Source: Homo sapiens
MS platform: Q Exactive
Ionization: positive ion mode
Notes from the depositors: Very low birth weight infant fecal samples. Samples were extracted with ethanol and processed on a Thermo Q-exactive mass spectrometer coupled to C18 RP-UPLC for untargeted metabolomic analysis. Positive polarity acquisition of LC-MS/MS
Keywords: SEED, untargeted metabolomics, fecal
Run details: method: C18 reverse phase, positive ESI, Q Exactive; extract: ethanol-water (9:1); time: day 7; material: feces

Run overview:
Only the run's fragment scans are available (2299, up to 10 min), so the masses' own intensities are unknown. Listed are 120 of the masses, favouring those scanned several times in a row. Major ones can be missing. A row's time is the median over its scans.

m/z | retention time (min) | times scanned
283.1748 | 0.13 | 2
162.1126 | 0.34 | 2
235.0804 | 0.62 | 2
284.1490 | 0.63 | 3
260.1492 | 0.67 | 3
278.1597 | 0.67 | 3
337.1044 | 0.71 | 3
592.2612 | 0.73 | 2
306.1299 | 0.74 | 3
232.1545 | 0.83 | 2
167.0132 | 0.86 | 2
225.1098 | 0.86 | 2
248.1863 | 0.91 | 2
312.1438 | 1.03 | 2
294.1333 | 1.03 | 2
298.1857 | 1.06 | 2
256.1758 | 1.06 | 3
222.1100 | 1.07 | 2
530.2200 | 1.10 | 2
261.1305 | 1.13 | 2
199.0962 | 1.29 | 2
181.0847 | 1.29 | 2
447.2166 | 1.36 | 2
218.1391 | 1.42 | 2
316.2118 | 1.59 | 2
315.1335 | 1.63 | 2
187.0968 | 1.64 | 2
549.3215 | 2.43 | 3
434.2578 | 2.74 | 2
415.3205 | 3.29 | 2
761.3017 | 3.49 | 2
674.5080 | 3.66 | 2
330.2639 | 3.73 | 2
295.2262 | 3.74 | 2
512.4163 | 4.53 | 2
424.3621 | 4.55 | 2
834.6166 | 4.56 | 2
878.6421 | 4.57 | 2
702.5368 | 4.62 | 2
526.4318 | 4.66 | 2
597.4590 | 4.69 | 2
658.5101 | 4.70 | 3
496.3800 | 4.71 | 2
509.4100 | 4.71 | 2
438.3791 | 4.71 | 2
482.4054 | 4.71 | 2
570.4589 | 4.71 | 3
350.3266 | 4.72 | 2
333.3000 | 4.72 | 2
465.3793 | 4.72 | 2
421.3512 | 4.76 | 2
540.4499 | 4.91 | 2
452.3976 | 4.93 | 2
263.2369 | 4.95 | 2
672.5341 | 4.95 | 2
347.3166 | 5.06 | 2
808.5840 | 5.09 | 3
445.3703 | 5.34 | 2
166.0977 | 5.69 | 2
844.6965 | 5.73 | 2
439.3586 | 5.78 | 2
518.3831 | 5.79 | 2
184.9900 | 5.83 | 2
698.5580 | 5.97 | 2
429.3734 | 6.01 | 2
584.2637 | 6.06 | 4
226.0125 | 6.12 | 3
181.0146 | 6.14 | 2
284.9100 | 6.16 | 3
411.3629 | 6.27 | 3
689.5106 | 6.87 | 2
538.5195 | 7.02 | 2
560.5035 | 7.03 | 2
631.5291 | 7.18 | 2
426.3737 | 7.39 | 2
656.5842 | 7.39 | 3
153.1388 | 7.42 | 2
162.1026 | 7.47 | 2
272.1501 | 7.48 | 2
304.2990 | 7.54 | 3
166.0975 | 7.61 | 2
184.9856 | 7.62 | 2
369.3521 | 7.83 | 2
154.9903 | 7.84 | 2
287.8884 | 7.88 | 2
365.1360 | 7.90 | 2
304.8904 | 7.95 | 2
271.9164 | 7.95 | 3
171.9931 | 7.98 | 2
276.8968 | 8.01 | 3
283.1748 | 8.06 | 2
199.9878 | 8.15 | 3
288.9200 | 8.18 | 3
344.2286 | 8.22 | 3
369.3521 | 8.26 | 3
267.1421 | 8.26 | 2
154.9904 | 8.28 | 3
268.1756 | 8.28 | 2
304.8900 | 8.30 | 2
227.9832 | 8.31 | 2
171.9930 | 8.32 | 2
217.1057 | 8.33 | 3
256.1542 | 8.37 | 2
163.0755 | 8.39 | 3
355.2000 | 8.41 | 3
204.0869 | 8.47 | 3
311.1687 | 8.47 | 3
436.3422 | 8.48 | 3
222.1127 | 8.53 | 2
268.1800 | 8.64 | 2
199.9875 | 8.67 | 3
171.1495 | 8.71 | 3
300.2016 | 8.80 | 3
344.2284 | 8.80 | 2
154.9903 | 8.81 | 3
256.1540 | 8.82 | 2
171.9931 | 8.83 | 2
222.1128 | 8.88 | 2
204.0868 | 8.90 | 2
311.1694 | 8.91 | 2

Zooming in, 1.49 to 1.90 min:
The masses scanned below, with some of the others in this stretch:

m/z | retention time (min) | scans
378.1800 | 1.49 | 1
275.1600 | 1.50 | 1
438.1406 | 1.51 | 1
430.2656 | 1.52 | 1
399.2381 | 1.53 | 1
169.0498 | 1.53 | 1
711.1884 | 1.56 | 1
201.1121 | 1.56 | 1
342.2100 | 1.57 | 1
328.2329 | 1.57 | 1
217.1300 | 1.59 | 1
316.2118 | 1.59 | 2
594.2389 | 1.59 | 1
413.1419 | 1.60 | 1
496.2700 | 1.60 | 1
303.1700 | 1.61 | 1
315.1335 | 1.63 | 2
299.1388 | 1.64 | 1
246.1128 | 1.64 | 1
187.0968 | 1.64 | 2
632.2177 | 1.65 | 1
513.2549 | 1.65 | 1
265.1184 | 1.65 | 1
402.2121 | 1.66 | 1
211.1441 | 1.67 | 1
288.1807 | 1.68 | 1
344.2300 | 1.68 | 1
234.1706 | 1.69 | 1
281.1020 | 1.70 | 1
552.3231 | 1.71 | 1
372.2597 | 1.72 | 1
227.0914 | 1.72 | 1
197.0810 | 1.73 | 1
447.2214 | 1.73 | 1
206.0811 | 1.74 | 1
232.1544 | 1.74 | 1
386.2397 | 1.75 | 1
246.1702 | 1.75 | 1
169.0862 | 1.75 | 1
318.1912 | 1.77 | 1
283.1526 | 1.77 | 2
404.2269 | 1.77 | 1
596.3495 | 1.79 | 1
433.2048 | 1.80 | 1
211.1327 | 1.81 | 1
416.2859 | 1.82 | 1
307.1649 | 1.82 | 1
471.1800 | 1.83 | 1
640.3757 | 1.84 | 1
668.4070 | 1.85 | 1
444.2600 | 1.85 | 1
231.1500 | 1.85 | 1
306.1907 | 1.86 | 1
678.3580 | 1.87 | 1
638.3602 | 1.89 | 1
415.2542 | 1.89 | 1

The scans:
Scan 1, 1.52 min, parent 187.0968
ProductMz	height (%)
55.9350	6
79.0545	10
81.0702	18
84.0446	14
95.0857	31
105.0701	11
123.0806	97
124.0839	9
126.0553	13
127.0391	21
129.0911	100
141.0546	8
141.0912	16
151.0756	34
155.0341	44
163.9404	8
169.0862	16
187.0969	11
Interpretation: C9H15O4+; most likely C9H14O4 as [M+H]+. No structure assigned. Confidence 0.85.
Peaks:
- 79.0545: C6H7+ (C3H8O4 lost)
- 81.0702: C6H9+ (C3H6O4 lost)
- 95.0857: C7H11+ (C2H4O4 lost)
- 105.0701: C8H9+
- 123.0806: C8H11O+ (CH2O2 + H2O lost)
- 127.0391: C6H7O3+ (C3H8O lost)
- 129.0911: C7H13O2+ (C2H2O2 lost)
- 141.0546: C7H9O3+ (C2H6O lost)
- 141.0912: C8H13O2+ (CH2O2 lost)
- 151.0756: C9H11O2+ (2 H2O lost)
- 169.0862: C9H13O3+ (H2O lost)
- 187.0969: precursor

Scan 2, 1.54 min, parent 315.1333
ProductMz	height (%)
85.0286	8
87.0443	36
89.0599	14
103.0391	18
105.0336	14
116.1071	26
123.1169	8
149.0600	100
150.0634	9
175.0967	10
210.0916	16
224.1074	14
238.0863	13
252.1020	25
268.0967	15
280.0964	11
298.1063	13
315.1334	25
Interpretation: The ion is C17H19N2O4+. A better scan would help confirm this. Confidence 0.96.
Peaks:
- 85.0286: C4H5O2+
- 87.0443: C4H7O2+
- 103.0391: C4H7O3+
- 105.0336: C7H5O+
- 123.1169: C9H15+ (C8H4N2O4 lost)
- 149.0600: C9H9O2+ (C8H10N2O2 lost)
- 210.0916: C14H12NO+ (C3H7NO3 lost)
- 224.1074: C15H14NO+ (C2H5NO3 lost)
- 238.0863: C15H12NO2+ (C2H7NO2 lost)
- 252.1020: C16H14NO2+ (CH5NO2 lost)
- 268.0967: C16H14NO3+ (CH5NO lost)
- 280.0964: C17H14NO3+ (H2O + NH3 lost)
- 298.1063: C17H16NO4+ (NH3 lost)
- 315.1334: precursor

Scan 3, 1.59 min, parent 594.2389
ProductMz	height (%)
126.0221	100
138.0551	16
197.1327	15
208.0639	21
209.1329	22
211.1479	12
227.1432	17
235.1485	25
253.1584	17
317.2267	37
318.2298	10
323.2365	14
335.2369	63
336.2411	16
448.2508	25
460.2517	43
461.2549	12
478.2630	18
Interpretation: C26H44NO10S2+; most likely C26H43NO10S2 as [M+H]+. No structure assigned. Confidence 0.75. Class: Steroids and steroid derivatives.
Peaks:
- 126.0221: C2H8NO3S+
- 138.0551: C7H8NO2+
- 197.1327: C15H17+
- 208.0639: C7H14NO4S+
- 209.1329: C16H17+
- 211.1479: C16H19+
- 227.1432: C16H19O+
- 235.1485: C18H19+
- 253.1584: C18H21O+
- 317.2267: C24H29+
- 323.2365: C23H31O+
- 335.2369: C24H31O+
- 448.2508: C25H38NO4S+
- 460.2517: C23H40O7S+•
- 478.2630: C22H40NO10+ (C4H4S2 lost)

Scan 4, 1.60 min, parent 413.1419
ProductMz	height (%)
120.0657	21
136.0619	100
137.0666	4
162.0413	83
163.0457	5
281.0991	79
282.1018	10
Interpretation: Level 2: N6-Threonylcarbamoyladenosine | C15H20N6O8 | [M+H]+ | c1nc2c(NC(=O)NC(C(=O)O)C(C)O)ncnc2n1C1OC(CO)C(O)C1O. Compound class: Purine nucleosides.
Peaks:
- 120.0657: C4H10NO3+ from *NC(C(=O)O)C(C)O
- 136.0619: C5H6N5+ protonated adenine
- 162.0413: C6H4N5O+
- 281.0991: C10H13N6O4+ from *n1cnc2c(NC(=O)NC(C(=O)O)C(C)O)ncnc21

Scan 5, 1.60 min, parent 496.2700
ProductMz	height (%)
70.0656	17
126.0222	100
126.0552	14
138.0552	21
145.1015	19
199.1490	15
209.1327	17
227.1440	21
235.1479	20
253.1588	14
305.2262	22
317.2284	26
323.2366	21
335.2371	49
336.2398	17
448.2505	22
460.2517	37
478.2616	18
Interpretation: Likely CC(CCC(=O)NCCS(=O)(=O)O)C1CCC2C3C(O)CC4CC(=O)CCC4(C)C3CC(O)C12C or a close isomer (C26H43NO7S, [M+H-H2O]+). Confidence 0.80. Class: Steroids and steroid derivatives.
Candidates, with the chance of each:
- CC(CCC(=O)NCCS(=O)(=O)O)C1CCC2C3C(O)CC4CC(=O)CCC4(C)C3CC(O)C12C as [M+H-H2O]+: 0.19
- CC(CCC(=O)NCCS(=O)(=O)O)C1CCC2C3CCC4CC(=O)CCC4(C)C3=CC(O)C12C as [M+H]+ (in silico): 0.11
- something else: 0.70
Peaks:
- 70.0656: C4H8N+
- 126.0222: C2H8NO3S+
- 126.0552: C6H8NO2+
- 138.0552: C7H8NO2+
- 145.1015: C11H13+
- 199.1490: C15H19+
- 209.1327: C16H17+
- 227.1440: C16H19O+
- 235.1479: C18H19+
- 253.1588: C18H21O+
- 305.2262: C23H29+
- 323.2366: C23H31O+
- 335.2371: C24H31O+
- 448.2505: C25H38NO4S+ (CH4O2 lost)
- 460.2517: C26H38NO4S+ (2 H2O lost)
- 478.2616: C26H40NO5S+ (H2O lost)

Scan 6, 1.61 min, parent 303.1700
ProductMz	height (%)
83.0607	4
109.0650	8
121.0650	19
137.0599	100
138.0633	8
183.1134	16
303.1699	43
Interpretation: Ranked ion formulas (unconfirmed): C17H23N2O3+ 0.53. If right, neutral C17H22N2O3, [M+H]+. Assuming C17H23N2O3+: peaks explained: 183.1134 C9H15N2O2+, 137.0599 C8H9O2+, 121.0650 C8H9O+, 109.0650 C7H9O+, 83.0607 C4H7N2+.

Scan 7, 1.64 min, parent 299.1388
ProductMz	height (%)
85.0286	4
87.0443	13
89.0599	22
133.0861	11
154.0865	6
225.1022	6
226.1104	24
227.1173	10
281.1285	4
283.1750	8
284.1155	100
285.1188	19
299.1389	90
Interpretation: C17H19N2O3+; most likely C17H18N2O3 as [M+H]+. No structure assigned. Confidence 0.83.
Peaks:
- 85.0286: C4H5O2+
- 87.0443: C4H7O2+
- 154.0865: C8H12NO2+ (C9H7NO lost)
- 225.1022: C14H13N2O+ (C3H6O2 lost)
- 226.1104: C14H14N2O+•
- 227.1173: C14H15N2O+ (C3H4O2 lost)
- 281.1285: C17H17N2O2+ (H2O lost)
- 284.1155: C16H16N2O3+•
- 299.1389: precursor

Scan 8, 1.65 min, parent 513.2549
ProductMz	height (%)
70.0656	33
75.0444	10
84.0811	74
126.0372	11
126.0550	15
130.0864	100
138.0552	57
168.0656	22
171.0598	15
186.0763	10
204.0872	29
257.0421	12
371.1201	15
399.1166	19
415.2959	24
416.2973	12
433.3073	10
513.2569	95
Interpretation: Small ions: 84.0811 C5H10N+, 75.0444 C3H7O2+, 70.0656 C4H8N+.

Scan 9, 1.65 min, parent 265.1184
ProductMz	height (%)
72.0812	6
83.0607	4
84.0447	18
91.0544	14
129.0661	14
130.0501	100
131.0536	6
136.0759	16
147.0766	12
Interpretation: Putatively Phenylacetylglutamine (C13H16N2O4, [M+H]+): NC(=O)CCC(NC(=O)Cc1ccccc1)C(=O)O. Belongs to Organic acids and derivatives / Carboxylic acids and derivatives.
Peaks:
- 83.0607: C4H7N2+ (C9H10O4 lost)
- 84.0447: C4H6NO+ (C9H11NO3 lost)
- 91.0544: C7H7+ benzyl/tropylium
- 129.0661: C5H9N2O2+ (C8H8O2 lost)
- 130.0501: C5H8NO3+ from *C(CCC(N)=O)C(=O)O
- 136.0759: C8H10NO+ from *NC(=O)Cc1ccccc1
- 147.0766: C5H11N2O3+ from *NC(CCC(N)=O)C(=O)O

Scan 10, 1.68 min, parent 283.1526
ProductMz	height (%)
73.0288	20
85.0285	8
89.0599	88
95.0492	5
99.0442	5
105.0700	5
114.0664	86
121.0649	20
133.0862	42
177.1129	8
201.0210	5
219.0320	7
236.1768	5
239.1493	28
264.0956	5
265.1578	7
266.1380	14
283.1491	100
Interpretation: Small ions: 105.0700 C8H9+, 89.0599 C4H9O2+, 85.0285 C4H5O2+, 73.0288 C3H5O2+.

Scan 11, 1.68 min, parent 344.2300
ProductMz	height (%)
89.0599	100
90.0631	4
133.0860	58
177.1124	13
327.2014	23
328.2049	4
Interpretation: heptaethylene glycol, OCCOCCOCCOCCOCCOCCOCCO; C14H30O8, [M+NH4]+. No standard was run. Confidence 0.96. Class: Organooxygen compounds.
Candidates for C14H30O8 [M+NH4]+, with the chance of each:
- heptaethylene glycol, OCCOCCOCCOCCOCCOCCOCCO: 0.96
- something else: 0.04
Peaks:
- 89.0599: C4H9O2+ from *CCOCCO
- 133.0860: C6H13O3+ from *CCOCCOCCO
- 177.1124: C8H17O4+ from *CCOCCOCCOCCO
- 327.2014: C14H31O8+ (NH3 lost)

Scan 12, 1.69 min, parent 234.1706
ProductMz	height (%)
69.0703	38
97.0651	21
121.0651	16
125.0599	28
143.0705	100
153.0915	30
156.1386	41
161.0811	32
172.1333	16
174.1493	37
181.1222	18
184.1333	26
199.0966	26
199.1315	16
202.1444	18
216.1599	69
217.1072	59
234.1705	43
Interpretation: The ion is C11H24NO4+. Confidence 0.96.
Peaks:
- 69.0703: C5H9+ (C6H15NO4 lost)
- 97.0651: C6H9O+
- 121.0651: C8H9O+
- 125.0599: C7H9O2+
- 153.0915: C9H13O2+
- 156.1386: C9H18NO+ (C2H6O3 lost)
- 161.0811: C7H13O4+ (C4H11N lost)
- 172.1333: C9H18NO2+ (C2H6O2 lost)
- 174.1493: C9H20NO2+ (C2H4O2 lost)
- 181.1222: C11H17O2+ (2 H2O + NH3 lost)
- 184.1333: C10H18NO2+
- 202.1444: C10H20NO3+ (CH4O lost)
- 216.1599: C11H22NO3+ (H2O lost)
- 234.1705: precursor

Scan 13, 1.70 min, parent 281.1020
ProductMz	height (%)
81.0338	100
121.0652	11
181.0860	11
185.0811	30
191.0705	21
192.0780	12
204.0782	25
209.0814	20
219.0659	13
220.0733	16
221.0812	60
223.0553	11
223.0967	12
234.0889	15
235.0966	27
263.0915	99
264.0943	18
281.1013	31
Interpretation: The ion is C14H17O6+. Confidence 0.99.
Peaks:
- 81.0338: C5H5O+
- 121.0652: C8H9O+ (C6H8O5 lost)
- 181.0860: C10H13O3+ (C4H4O3 lost)
- 185.0811: C9H13O4+ (C5H4O2 lost)
- 191.0705: C11H11O3+ (C3H6O3 lost)
- 192.0780: C11H12O3+•
- 204.0782: C12H12O3+•
- 209.0814: C11H13O4+ (C3H4O2 lost)
- 219.0659: C12H11O4+ (C2H6O2 lost)
- 220.0733: C12H12O4+•
- 221.0812: C12H13O4+ (C2H4O2 lost)
- 223.0967: C12H15O4+ (C2H2O2 lost)
- 234.0889: C13H14O4+•
- 235.0966: C13H15O4+ (CH2O2 lost)
- 263.0915: C14H15O5+ (H2O lost)
- 281.1013: precursor

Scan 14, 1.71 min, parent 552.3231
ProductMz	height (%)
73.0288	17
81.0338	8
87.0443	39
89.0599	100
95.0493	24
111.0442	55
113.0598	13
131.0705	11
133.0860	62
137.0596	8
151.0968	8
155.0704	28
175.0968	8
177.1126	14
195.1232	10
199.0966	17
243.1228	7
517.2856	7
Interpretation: Small ions: 89.0599 C4H9O2+, 87.0443 C4H7O2+, 81.0338 C5H5O+, 73.0288 C3H5O2+.

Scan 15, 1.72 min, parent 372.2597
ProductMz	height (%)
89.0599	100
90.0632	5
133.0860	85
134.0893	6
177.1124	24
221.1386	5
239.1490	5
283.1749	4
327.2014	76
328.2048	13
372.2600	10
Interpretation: C16H38NO8+; most likely C16H34O8 as [M+NH4]+. No structure assigned. Confidence 0.95. Class: Organooxygen compounds.
Candidates for C16H34O8 [M+NH4]+, with the chance of each:
- CCOCCOCCOCCOCCOCCOCCOCCO: 0.20
- something else: 0.80
Peaks:
- 89.0599: C4H9O2+
- 133.0860: C6H13O3+
- 177.1124: C8H17O4+
- 239.1490: C10H23O6+ (C6H15NO2 lost)
- 283.1749: C12H27O7+ (C4H11NO lost)
- 327.2014: C14H31O8+ (C2H7N lost)
- 372.2600: precursor

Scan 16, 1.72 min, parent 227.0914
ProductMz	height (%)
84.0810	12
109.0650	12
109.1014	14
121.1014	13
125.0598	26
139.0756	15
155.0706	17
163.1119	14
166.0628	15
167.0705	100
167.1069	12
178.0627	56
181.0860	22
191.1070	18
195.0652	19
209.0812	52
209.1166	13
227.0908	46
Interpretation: The ion is best explained as C11H15O5+.
Peaks:
- 109.0650: C7H9O+ (C4H6O4 lost)
- 109.1014: C8H13+ (C3H2O5 lost)
- 121.1014: C9H13+ (C2H2O5 lost)
- 125.0598: C7H9O2+ (C4H6O3 lost)
- 139.0756: C8H11O2+ (C3H4O3 lost)
- 155.0706: C8H11O3+ (C3H4O2 lost)
- 166.0628: C9H10O3+•
- 167.0705: C9H11O3+ (C2H4O2 lost)
- 178.0627: C10H10O3+•
- 181.0860: C10H13O3+ (CH2O2 lost)
- 195.0652: C10H11O4+ (CH4O lost)
- 209.0812: C11H13O4+ (H2O lost)
- 227.0908: precursor

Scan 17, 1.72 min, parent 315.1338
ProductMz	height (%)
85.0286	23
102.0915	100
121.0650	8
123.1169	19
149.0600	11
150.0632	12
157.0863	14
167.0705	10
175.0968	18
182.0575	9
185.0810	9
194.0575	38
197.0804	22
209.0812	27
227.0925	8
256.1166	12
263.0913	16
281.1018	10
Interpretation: Best ion formula, uncertain: C17H19N2O4+. Confidence 0.53.
Candidates for C17H18N2O4 [M+H]+, with the chance of each:
- O=C(NCC1CCCO1)c1c(O)n2c3c(cccc3c1=O)CC2: 0.19
- O=C(NCC1CCCO1)c1c(O)c2cccc3c2n(c1=O)CC3: 0.11
- something else: 0.70
Peaks:
- 85.0286: C4H5O2+
- 102.0915: C5H12NO+
- 121.0650: C8H9O+ (C9H10N2O3 lost)
- 123.1169: C9H15+ (C8H4N2O4 lost)
- 149.0600: C9H9O2+ (C8H10N2O2 lost)
- 157.0863: C8H13O3+ (C9H6N2O lost)
- 167.0705: C9H11O3+ (C8H8N2O lost)
- 185.0810: C9H13O4+ (C8H6N2 lost)
- 194.0575: C10H10O4+•
- 197.0804: C10H13O4+ (C7H6N2 lost)
- 209.0812: C11H13O4+ (C6H6N2 lost)

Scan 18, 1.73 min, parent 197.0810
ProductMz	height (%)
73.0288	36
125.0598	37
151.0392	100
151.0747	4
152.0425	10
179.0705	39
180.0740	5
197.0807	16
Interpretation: The ion is C10H13O4+. Confidence 1.00. Class: Organooxygen compounds.
Peaks:
- 73.0288: C3H5O2+ (C7H8O2 lost)
- 125.0598: C7H9O2+ (C3H4O2 lost)
- 151.0392: C8H7O3+ (C2H6O lost)
- 151.0747: C9H11O2+ (CH2O2 lost)
- 179.0705: C10H11O3+ (H2O lost)
- 197.0807: precursor

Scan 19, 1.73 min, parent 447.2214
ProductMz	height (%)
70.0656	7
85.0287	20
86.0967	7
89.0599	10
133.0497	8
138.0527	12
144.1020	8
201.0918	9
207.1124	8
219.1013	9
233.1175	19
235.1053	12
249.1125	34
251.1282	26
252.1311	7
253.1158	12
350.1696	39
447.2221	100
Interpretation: Small ions: 89.0599 C4H9O2+, 86.0967 C5H12N+, 85.0287 C4H5O2+, 70.0656 C4H8N+.

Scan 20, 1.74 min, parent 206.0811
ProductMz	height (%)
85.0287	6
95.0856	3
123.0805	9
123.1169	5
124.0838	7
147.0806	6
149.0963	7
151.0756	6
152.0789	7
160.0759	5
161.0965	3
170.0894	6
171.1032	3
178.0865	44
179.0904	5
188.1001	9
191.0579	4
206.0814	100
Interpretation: C11H12NO3+; most likely C11H11NO3 as [M+H]+. No structure assigned. Confidence 0.77.
Peaks:
- 85.0287: C4H5O2+ (C7H7NO lost)
- 123.0805: C8H11O+ (C3HNO2 lost)
- 147.0806: C10H11O+ (CHNO2 lost)
- 151.0756: C9H11O2+ (C2HNO lost)
- 160.0759: C10H10NO+ (CH2O2 lost)
- 178.0865: C10H12NO2+ (CO lost)
- 191.0579: C10H9NO3+•
- 206.0814: precursor

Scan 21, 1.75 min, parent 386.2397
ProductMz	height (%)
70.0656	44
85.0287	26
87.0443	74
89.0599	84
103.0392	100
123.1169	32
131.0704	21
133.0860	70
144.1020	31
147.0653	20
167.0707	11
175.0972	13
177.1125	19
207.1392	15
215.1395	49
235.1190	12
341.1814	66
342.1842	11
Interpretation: The ion is C16H36NO9+. Confidence 0.99.
Peaks:
- 85.0287: C4H5O2+
- 87.0443: C4H7O2+
- 89.0599: C4H9O2+
- 103.0392: C4H7O3+
- 123.1169: C9H15+
- 131.0704: C6H11O3+
- 133.0860: C6H13O3+
- 147.0653: C6H11O4+
- 167.0707: C9H11O3+
- 175.0972: C8H15O4+
- 177.1125: C8H17O4+
- 207.1392: C13H19O2+
- 341.1814: C14H29O9+ (C2H7N lost)

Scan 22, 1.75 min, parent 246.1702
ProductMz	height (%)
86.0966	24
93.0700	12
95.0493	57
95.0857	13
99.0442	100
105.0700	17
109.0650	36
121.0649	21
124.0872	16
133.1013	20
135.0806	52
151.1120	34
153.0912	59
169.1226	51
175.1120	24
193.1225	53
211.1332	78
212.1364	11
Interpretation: The ion is C12H24NO4+. Confidence 1.00.
Peaks:
- 93.0700: C7H9+
- 95.0493: C6H7O+
- 95.0857: C7H11+ (C5H13NO4 lost)
- 99.0442: C5H7O2+ (C7H17NO2 lost)
- 105.0700: C8H9+
- 109.0650: C7H9O+
- 121.0649: C8H9O+
- 133.1013: C10H13+
- 135.0806: C9H11O+
- 151.1120: C10H15O+
- 153.0912: C9H13O2+
- 169.1226: C10H17O2+ (C2H7NO2 lost)
- 175.1120: C12H15O+
- 193.1225: C12H17O2+ (2 H2O + NH3 lost)
- 211.1332: C12H19O3+ (H2O + NH3 lost)

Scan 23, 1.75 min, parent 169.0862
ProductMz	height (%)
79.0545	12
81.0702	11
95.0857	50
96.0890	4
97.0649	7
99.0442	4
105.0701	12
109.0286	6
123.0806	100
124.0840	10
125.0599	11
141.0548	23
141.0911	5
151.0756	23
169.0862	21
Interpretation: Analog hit: Terrein | CCCC1CC(=O)C(=O)C1=O | [M+H]+ | delta +14.0157 | +CH2. That gives C9H12O3 ([M+H]+). The formula is firmer than the structure.
Peaks:
- 79.0545: C6H7+ (C3H6O3 lost)
- 81.0702: C6H9+ (C3H4O3 lost)
- 95.0857: C7H11+ (C2H2O3 lost)
- 97.0649: C6H9O+ (C3H4O2 lost)
- 99.0442: C5H7O2+ (C4H6O lost)
- 105.0701: C8H9+ (CH2O2 + H2O lost)
- 109.0286: C6H5O2+ (C3H8O lost)
- 123.0806: C8H11O+ (CH2O2 lost)
- 125.0599: C7H9O2+ (C2H4O lost)
- 141.0911: C8H13O2+ (CO lost)
- 151.0756: C9H11O2+ (H2O lost)
- 169.0862: precursor

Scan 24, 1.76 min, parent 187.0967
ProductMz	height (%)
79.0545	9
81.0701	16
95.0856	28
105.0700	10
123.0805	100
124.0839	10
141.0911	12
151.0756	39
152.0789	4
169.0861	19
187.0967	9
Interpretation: The ion is C9H15O4+. Confidence 1.00.
Peaks:
- 79.0545: C6H7+ (C3H8O4 lost)
- 81.0701: C6H9+ (C3H6O4 lost)
- 95.0856: C7H11+ (C2H4O4 lost)
- 105.0700: C8H9+
- 123.0805: C8H11O+ (CH2O2 + H2O lost)
- 141.0911: C8H13O2+ (CH2O2 lost)
- 151.0756: C9H11O2+ (2 H2O lost)
- 169.0861: C9H13O3+ (H2O lost)
- 187.0967: precursor

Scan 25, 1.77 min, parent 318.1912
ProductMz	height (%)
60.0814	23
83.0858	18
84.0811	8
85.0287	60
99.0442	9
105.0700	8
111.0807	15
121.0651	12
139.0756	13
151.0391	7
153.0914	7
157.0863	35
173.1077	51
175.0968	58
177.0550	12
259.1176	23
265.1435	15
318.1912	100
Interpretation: CAR 8:1;O2, C15H27NO6, [M+H]+; acylcarnitine by its class-specific fragments. The places of the oxygens and of any double bond are not determined.
Peaks:
- 60.0814: C3H10N+
- 83.0858: C6H11+
- 84.0811: C5H10N+
- 85.0287: C4H5O2+
- 99.0442: C5H7O2+
- 105.0700: C8H9+
- 111.0807: C7H11O+
- 121.0651: C8H9O+
- 139.0756: C8H11O2+ (C7H17NO4 lost)
- 151.0391: C8H7O3+
- 153.0914: C9H13O2+ (C6H15NO4 lost)
- 157.0863: C8H13O3+ (C7H15NO3 lost)
- 175.0968: C8H15O4+ (C7H13NO2 lost)
- 259.1176: C12H19O6+ (C3H9N lost)
- 265.1435: C15H21O4+ (2 H2O + NH3 lost)
- 318.1912: precursor

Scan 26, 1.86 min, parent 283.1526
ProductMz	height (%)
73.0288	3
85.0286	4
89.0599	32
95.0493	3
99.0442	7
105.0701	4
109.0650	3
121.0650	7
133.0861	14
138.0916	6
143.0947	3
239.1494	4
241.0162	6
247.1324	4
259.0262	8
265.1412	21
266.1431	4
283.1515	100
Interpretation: Precursor loses H2O to 265.1412, 2 H2O to 247.1324. Small ions: 105.0701 C8H9+, 89.0599 C4H9O2+, 85.0286 C4H5O2+, 73.0288 C3H5O2+.

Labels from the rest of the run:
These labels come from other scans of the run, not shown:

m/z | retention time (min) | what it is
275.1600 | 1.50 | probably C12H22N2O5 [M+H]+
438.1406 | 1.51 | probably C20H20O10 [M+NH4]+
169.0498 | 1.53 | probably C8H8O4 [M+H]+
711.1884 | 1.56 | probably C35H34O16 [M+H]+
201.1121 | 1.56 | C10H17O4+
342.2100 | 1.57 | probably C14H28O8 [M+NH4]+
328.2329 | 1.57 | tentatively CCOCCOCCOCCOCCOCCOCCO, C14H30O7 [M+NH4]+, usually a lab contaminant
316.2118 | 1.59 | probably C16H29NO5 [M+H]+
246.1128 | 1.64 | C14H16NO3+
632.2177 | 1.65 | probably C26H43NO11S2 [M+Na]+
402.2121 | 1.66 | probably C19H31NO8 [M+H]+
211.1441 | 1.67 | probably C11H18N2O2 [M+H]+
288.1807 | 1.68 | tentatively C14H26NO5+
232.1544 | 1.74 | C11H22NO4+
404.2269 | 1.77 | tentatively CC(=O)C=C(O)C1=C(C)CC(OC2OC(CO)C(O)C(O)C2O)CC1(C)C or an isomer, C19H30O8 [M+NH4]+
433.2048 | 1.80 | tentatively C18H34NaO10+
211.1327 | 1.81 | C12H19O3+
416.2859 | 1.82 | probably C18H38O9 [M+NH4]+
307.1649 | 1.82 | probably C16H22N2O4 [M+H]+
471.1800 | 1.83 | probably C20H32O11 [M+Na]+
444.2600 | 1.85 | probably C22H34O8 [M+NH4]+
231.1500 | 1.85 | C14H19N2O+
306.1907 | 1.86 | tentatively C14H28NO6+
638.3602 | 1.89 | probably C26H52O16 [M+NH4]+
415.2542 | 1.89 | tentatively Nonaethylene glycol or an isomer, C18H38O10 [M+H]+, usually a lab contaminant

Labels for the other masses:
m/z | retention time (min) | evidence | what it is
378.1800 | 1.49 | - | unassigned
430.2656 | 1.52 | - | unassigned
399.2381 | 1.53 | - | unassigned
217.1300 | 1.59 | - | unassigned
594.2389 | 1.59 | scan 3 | probably C26H43NO10S2 [M+H]+
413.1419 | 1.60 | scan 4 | putatively N6-Threonylcarbamoyladenosine, C15H20N6O8 [M+H]+
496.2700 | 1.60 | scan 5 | likely CC(CCC(=O)NCCS(=O)(=O)O)C1CCC2C3C(O)CC4CC(=O)CCC4(C)C3CC(O)C12C or an isomer, C26H43NO7S [M+H-H2O]+
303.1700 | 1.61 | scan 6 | unassigned
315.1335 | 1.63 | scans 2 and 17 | probably C17H19N2O4+
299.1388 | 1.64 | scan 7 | probably C17H18N2O3 [M+H]+
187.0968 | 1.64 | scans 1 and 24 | probably C9H14O4 [M+H]+
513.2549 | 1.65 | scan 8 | unassigned
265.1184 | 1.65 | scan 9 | putatively Phenylacetylglutamine, C13H16N2O4 [M+H]+
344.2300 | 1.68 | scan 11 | heptaethylene glycol, C14H30O8 [M+NH4]+, usually a lab contaminant
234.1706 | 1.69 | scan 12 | C11H24NO4+
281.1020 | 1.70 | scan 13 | C14H17O6+
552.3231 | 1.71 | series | likely a PEG-type polymer or detergent, in a series with steps of C2H4O
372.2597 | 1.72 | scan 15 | probably C16H34O8 [M+NH4]+
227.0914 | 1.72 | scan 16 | C11H15O5+
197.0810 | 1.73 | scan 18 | C10H13O4+
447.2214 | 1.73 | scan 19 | unassigned
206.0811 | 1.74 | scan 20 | probably C11H11NO3 [M+H]+
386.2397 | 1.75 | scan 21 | C16H36NO9+
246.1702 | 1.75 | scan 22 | C12H24NO4+
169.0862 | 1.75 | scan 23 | probably C9H12O3 [M+H]+
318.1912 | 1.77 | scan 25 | CAR 8:1;O2, C15H27NO6 [M+H]+
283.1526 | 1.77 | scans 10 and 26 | unassigned
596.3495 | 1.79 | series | likely a PEG-type polymer or detergent, in a series with steps of C2H4O
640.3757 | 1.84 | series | likely a PEG-type polymer or detergent, in a series with steps of C2H4O
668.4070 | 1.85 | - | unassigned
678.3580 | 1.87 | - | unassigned